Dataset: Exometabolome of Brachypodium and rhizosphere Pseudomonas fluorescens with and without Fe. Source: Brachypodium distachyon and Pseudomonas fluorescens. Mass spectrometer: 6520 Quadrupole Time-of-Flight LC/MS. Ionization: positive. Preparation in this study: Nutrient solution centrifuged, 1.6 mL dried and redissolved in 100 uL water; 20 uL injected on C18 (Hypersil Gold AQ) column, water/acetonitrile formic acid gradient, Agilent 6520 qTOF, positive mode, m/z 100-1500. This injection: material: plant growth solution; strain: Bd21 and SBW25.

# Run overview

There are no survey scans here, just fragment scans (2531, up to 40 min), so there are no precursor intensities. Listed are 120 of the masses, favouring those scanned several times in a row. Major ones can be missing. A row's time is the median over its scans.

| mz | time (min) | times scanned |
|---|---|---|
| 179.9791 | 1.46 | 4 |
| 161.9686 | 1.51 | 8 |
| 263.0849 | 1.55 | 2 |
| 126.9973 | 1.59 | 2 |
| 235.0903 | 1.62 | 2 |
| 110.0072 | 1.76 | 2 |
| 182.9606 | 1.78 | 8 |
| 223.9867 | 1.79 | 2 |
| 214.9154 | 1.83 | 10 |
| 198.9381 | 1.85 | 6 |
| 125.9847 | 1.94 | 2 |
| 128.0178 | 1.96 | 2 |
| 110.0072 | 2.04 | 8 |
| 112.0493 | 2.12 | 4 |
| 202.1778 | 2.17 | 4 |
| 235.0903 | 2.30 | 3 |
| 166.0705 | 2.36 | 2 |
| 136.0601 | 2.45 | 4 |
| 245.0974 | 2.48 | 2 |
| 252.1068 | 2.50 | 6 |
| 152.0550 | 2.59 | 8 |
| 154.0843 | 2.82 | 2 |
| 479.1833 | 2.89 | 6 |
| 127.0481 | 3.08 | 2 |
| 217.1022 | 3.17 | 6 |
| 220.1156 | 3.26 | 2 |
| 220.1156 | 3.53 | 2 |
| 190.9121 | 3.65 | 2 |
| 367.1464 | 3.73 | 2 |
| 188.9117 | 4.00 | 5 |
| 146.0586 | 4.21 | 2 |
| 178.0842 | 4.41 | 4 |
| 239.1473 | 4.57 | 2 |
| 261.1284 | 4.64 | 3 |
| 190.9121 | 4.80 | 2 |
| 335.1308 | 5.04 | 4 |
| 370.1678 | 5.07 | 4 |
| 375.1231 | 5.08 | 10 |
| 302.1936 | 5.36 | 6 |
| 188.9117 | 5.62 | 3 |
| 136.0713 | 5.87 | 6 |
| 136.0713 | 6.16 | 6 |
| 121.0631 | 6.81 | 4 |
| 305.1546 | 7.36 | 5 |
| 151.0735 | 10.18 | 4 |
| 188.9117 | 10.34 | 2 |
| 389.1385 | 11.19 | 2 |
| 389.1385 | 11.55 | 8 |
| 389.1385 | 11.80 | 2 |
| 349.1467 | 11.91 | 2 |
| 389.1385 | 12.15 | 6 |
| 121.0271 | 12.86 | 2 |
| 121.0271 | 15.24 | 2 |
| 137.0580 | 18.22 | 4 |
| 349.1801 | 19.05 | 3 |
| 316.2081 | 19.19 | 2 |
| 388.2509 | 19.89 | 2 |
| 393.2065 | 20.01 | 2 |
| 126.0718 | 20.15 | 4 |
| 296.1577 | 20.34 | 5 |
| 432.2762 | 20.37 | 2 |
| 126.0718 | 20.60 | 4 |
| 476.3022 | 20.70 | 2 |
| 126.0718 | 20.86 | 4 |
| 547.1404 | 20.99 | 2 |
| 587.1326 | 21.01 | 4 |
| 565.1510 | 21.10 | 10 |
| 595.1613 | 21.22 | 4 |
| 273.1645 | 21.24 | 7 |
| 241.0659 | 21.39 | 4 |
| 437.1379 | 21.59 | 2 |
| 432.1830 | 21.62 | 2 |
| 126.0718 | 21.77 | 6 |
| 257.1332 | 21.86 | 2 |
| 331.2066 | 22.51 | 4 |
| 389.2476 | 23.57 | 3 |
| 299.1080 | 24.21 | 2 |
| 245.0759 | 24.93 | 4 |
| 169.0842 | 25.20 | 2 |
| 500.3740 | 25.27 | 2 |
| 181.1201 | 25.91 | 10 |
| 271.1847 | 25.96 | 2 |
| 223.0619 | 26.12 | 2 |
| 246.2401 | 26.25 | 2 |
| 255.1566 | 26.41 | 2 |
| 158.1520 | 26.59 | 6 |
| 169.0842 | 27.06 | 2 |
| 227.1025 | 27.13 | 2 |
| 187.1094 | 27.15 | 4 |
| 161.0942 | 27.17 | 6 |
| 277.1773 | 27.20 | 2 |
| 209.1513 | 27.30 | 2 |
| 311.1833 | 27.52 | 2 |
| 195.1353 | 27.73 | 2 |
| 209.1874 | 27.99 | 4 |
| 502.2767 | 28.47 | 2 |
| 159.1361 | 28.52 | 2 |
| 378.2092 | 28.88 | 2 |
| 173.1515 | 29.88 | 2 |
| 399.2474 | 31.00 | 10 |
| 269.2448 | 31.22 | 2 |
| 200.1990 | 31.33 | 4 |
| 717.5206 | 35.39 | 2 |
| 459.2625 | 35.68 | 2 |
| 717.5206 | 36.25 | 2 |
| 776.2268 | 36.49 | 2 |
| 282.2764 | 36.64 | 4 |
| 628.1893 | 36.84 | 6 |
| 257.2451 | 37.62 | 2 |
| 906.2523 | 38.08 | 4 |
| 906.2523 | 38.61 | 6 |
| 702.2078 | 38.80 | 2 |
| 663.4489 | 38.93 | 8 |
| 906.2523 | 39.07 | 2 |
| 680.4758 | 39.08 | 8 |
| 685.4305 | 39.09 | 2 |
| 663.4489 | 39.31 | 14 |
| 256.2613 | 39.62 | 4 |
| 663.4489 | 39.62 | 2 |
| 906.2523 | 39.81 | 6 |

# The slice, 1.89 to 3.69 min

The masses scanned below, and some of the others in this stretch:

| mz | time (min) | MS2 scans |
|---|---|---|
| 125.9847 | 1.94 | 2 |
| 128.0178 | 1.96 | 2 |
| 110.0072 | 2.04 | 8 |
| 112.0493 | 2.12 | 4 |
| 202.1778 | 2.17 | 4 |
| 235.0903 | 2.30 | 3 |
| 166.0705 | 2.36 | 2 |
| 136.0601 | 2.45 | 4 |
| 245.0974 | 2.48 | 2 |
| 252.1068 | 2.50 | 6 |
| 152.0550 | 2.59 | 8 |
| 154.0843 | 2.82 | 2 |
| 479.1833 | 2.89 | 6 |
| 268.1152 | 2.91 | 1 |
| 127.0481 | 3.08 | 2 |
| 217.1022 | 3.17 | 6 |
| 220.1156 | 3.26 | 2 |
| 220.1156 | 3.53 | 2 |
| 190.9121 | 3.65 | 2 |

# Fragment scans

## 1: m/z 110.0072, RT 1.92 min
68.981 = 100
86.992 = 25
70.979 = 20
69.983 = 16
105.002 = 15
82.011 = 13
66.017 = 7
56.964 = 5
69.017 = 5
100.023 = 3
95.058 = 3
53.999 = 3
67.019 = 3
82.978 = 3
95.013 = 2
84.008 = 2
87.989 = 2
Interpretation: Likely magnesium adduct ion: MgC3H4NO2+. Confidence 0.73.

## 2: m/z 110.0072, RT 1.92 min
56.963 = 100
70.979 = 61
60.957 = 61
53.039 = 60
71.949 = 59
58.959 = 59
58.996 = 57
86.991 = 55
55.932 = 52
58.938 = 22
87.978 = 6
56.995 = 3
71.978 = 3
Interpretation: Reads as inorganic or metal-containing ion. This scan alone may not settle the call. Confidence 0.78.

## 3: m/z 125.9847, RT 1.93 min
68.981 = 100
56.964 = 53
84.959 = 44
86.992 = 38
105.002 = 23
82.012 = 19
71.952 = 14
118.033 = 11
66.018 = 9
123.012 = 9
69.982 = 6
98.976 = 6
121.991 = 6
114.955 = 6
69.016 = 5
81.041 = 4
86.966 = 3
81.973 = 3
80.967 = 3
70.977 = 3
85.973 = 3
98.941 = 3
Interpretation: Likely magnesium adduct ion: MgC3H4NOS+. Confidence 0.77.

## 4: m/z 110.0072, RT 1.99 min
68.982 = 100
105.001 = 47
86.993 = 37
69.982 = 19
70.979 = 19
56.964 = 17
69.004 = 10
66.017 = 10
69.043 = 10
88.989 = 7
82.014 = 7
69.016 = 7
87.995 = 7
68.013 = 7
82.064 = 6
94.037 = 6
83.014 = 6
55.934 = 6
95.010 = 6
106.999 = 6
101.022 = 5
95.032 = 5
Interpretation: Likely magnesium adduct ion: MgC3H4NO2+. This scan alone may not settle the call. Confidence 0.72.

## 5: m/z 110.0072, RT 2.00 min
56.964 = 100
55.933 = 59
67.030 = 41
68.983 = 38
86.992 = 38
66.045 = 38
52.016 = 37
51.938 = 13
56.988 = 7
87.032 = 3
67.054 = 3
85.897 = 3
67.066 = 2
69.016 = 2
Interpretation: Reads as inorganic or metal-containing ion. This scan alone may not settle the call. Confidence 0.76.

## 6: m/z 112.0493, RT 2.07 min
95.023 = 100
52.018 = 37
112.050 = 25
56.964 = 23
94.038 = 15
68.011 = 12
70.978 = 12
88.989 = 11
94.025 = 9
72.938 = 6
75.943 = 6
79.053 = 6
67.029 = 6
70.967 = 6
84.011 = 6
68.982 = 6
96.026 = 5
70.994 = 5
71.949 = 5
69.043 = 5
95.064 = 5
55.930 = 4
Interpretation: Likely formula C4H5N3O ([M+H]+, ion C4H6N3O+). Confidence 1.00.
Possible structures for C4H5N3O [M+H]+ (probability): 0.10 Cytosine, N=c1ccnc(O)[nH]1 | 0.90 something else
Peak formulas, by exact mass: 52.018 = C3H2N+ (CH4N2O lost) | 67.029 = C3H3N2+ (CH3NO lost) | 95.023 = C4H3N2O+ (NH3 lost) | 112.050 = precursor

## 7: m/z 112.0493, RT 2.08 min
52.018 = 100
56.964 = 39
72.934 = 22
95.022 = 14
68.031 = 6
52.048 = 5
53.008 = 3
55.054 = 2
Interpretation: Tentatively Cytosine, N=c1ccnc(O)[nH]1 (C4H5N3O, [M+H]+). Confidence 0.55.
Possible structures for C4H5N3O [M+H]+ (probability): 0.55 Cytosine, N=c1ccnc(O)[nH]1 | 0.08 Isocytosine, Nc1nc(=O)cc[nH]1 | 0.37 something else
Peak formulas, by exact mass: 52.018 = C3H2N+ (CH4N2O lost)

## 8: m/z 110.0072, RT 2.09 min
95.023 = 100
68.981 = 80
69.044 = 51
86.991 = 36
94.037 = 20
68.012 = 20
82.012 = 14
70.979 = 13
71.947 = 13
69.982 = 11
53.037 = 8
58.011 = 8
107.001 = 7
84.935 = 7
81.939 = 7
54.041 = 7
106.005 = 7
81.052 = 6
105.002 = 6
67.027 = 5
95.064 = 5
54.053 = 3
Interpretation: Likely magnesium adduct ion: MgC3H4NO2+. This scan alone may not settle the call. Confidence 0.69.

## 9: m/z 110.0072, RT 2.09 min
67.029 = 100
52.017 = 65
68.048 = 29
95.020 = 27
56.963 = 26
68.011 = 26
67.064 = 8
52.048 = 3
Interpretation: Reads as inorganic or metal-containing ion. This scan alone may not settle the call. Confidence 0.73.

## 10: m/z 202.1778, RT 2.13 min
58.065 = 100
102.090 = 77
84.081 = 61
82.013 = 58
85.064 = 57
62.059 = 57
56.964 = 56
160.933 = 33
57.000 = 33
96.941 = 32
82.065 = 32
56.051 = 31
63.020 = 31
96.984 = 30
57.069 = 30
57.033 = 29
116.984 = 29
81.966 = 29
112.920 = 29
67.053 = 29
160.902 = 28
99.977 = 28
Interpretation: Likely formula C11H23NO2 ([M+H]+, ion C11H24NO2+). Much of the strong signal is not assigned to this ion.

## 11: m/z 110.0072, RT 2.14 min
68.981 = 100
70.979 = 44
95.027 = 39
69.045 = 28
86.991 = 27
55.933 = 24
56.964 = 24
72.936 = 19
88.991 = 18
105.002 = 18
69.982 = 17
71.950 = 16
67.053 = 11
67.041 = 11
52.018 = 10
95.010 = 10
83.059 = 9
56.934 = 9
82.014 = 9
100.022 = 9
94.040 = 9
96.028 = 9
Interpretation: Likely magnesium adduct ion: MgC3H4NO2+. This scan alone may not settle the call. Confidence 0.56.

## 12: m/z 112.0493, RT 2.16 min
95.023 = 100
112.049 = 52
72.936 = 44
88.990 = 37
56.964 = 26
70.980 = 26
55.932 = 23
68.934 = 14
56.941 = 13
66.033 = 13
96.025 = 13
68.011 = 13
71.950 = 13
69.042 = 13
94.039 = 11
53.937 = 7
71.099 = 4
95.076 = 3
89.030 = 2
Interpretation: Likely formula C4H5N3O ([M+H]+, ion C4H6N3O+). Much of the strong signal is not assigned to this ion.

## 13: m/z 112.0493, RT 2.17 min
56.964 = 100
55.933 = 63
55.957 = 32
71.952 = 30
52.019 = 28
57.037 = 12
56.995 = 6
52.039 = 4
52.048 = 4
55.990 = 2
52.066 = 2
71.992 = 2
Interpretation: The ion is C4H6N3O+. This scan alone may not settle the call. Much of the strong signal is not assigned to this ion.

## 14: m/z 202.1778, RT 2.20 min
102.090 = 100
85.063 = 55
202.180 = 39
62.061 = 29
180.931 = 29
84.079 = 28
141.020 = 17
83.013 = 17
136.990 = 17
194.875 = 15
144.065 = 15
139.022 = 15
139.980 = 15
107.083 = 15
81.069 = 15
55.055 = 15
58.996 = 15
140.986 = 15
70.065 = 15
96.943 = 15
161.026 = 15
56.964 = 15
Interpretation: Tentative composition C11H24NO2+. Much of the strong signal is not assigned to this ion.

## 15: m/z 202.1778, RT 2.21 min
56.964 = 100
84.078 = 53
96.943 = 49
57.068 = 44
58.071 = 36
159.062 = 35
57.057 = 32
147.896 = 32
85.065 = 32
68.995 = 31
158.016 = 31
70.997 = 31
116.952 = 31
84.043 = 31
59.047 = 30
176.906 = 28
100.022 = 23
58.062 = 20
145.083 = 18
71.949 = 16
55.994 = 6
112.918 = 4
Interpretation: Tentative composition C11H24NO2+. Much of the strong signal is not assigned to this ion.

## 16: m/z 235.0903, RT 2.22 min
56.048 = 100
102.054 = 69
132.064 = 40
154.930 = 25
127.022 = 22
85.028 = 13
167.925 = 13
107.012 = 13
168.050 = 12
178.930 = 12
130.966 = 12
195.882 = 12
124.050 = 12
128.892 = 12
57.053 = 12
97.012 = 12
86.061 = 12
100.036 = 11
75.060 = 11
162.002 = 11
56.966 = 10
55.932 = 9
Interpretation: Likely formula C8H14N2O6 ([M+H]+, ion C8H15N2O6+). Confidence 0.97. Class: Carboxylic acids and derivatives.
Possible structures for C8H14N2O6 [M+H]+ (probability): 0.38 Ethylenediaminetriacetic acid, O=C(O)CNCCN(CC(=O)O)CC(=O)O | 0.62 something else
Peak formulas, by exact mass: 56.048 = C3H6N+ (C5H9NO6 lost) | 85.028 = C4H5O2+ (C4H10N2O4 lost) | 102.054 = C4H8NO2+ (C4H7NO4 lost) | 124.050 = C7H8O2+• | 132.064 = C5H10NO3+ (C3H5NO3 lost) | 162.002 = C4H4NO6+ (C4H11N lost)

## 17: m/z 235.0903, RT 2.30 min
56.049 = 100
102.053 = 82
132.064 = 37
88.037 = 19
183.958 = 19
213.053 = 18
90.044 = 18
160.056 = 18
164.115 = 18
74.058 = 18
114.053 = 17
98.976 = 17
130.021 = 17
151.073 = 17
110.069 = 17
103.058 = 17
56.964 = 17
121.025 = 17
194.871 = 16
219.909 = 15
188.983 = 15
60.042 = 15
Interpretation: Likely formula C8H14N2O6 ([M+H]+, ion C8H15N2O6+).

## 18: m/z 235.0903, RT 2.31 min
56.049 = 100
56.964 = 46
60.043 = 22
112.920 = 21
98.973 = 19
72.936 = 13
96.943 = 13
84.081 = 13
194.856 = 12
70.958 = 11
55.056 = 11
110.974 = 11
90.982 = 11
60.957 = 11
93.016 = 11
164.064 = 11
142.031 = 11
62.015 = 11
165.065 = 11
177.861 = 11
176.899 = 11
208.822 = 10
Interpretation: The ion is C8H15N2O6+. This scan alone may not settle the call. Much of the strong signal is not assigned to this ion.

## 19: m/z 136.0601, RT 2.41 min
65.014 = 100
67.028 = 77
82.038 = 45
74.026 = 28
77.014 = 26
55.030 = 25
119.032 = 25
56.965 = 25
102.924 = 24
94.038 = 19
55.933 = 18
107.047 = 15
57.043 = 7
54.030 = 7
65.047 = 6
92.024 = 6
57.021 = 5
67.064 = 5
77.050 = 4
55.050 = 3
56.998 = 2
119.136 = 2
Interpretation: The ion is C5H6N5+. Confidence 0.98.
Peak formulas, by exact mass: 65.014 = C3HN2+ (C2H5N3 lost) | 67.028 = C3H3N2+ (C2H3N3 lost) | 77.014 = C4HN2+ (CH5N3 lost) | 92.024 = C4H2N3+ (CH4N2 lost) | 94.038 = C4H4N3+ (CH2N2 lost)

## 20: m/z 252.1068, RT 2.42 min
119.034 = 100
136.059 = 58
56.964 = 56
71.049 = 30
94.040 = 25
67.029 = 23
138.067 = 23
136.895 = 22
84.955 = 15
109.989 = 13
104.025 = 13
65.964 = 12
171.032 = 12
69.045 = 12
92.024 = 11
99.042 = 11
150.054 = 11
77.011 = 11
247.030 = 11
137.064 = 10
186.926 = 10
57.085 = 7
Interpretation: Likely formula C10H13N5O3 ([M+H]+, ion C10H14N5O3+). Confidence 0.92. Class: Imidazopyrimidines.
Possible structures for C10H13N5O3 [M+H]+ (probability): 0.06 cordycepin, Nc1ncnc2c1ncn2C1OC(CO)CC1O | 0.05 Oxetanocin A, Nc1ncnc2c1ncn2C1OC(CO)C1CO | 0.04 Deoxyadenosine, Nc1ncnc2c1ncn2C1CC(O)C(CO)O1 | 0.85 something else
Peak formulas, by exact mass: 67.029 = C3H3N2+ (C7H11N3O3 lost) | 69.045 = C3H5N2+ (C7H9N3O3 lost) | 71.049 = C4H7O+ (C6H7N5O2 lost) | 92.024 = C4H2N3+ (C6H12N2O3 lost) | 94.040 = C4H4N3+ (C6H10N2O3 lost) | 104.025 = C7H4O+• | 119.034 = C5H3N4+ (C5H11NO3 lost) | 150.054 = C8H8NO2+ (C2H6N4O lost)

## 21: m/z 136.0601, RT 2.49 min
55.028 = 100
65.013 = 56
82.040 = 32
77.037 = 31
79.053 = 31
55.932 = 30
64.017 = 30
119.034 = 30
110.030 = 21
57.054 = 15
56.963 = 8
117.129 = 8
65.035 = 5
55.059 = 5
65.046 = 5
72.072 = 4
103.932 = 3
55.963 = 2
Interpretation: The ion is C5H6N5+. Confidence 0.91.
Peak formulas, by exact mass: 55.028 = C2H3N2+ (C3H3N3 lost) | 65.013 = C3HN2+ (C2H5N3 lost) | 82.040 = C3H4N3+ (C2H2N2 lost) | 119.034 = C5H3N4+ (NH3 lost)

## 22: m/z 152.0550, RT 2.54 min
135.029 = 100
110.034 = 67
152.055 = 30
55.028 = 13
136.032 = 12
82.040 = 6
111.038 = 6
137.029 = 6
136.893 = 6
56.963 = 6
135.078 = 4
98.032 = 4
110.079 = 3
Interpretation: The ion is C5H6N5O+. Confidence 1.00.
Peak formulas, by exact mass: 55.028 = C2H3N2+ (C3H3N3O lost) | 82.040 = C3H4N3+ (C2H2N2O lost) | 110.034 = C4H4N3O+ (CH2N2 lost) | 135.029 = C5H3N4O+ (NH3 lost) | 152.055 = precursor

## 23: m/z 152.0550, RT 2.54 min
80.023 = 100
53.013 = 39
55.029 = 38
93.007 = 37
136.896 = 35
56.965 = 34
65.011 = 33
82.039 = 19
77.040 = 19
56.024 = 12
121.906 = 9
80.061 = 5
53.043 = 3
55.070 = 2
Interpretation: The ion is C5H6N5O+. Confidence 0.96. Class: Imidazopyrimidines.
Peak formulas, by exact mass: 53.013 = C2HN2+ (C3H5N3O lost) | 55.029 = C2H3N2+ (C3H3N3O lost) | 80.023 = C3H2N3+ (C2H4N2O lost) | 82.039 = C3H4N3+ (C2H2N2O lost) | 93.007 = C4HN2O+ (CH5N3 lost)

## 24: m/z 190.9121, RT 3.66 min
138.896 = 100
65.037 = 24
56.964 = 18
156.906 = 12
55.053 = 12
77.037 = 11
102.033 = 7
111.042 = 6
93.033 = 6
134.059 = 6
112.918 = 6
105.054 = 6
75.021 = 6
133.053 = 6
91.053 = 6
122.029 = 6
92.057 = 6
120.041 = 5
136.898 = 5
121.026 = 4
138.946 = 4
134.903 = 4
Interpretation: No confident match or formula.

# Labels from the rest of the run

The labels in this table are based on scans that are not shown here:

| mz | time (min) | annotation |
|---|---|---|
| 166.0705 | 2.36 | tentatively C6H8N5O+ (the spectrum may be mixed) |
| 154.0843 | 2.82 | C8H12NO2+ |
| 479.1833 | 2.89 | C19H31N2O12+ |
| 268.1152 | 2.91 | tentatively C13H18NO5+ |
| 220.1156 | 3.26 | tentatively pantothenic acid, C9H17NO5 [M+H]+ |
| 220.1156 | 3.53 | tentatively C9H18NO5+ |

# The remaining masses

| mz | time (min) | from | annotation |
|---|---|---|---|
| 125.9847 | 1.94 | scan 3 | probably a magnesium adduct ion |
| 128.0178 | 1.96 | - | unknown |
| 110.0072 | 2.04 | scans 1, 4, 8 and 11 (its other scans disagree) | probably a magnesium adduct ion |
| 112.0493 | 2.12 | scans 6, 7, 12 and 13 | tentatively Cytosine, C4H5N3O [M+H]+ |
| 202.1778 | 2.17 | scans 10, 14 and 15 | probably C11H23NO2 [M+H]+ (the spectrum may be mixed) |
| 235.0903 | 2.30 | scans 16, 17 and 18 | probably C8H14N2O6 [M+H]+ |
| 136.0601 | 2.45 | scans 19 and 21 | C5H6N5+ |
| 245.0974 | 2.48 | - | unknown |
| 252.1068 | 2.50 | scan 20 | probably C10H13N5O3 [M+H]+ |
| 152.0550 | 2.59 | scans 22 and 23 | C5H6N5O+ |
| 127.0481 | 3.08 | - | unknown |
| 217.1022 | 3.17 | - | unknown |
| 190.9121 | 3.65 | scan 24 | unknown |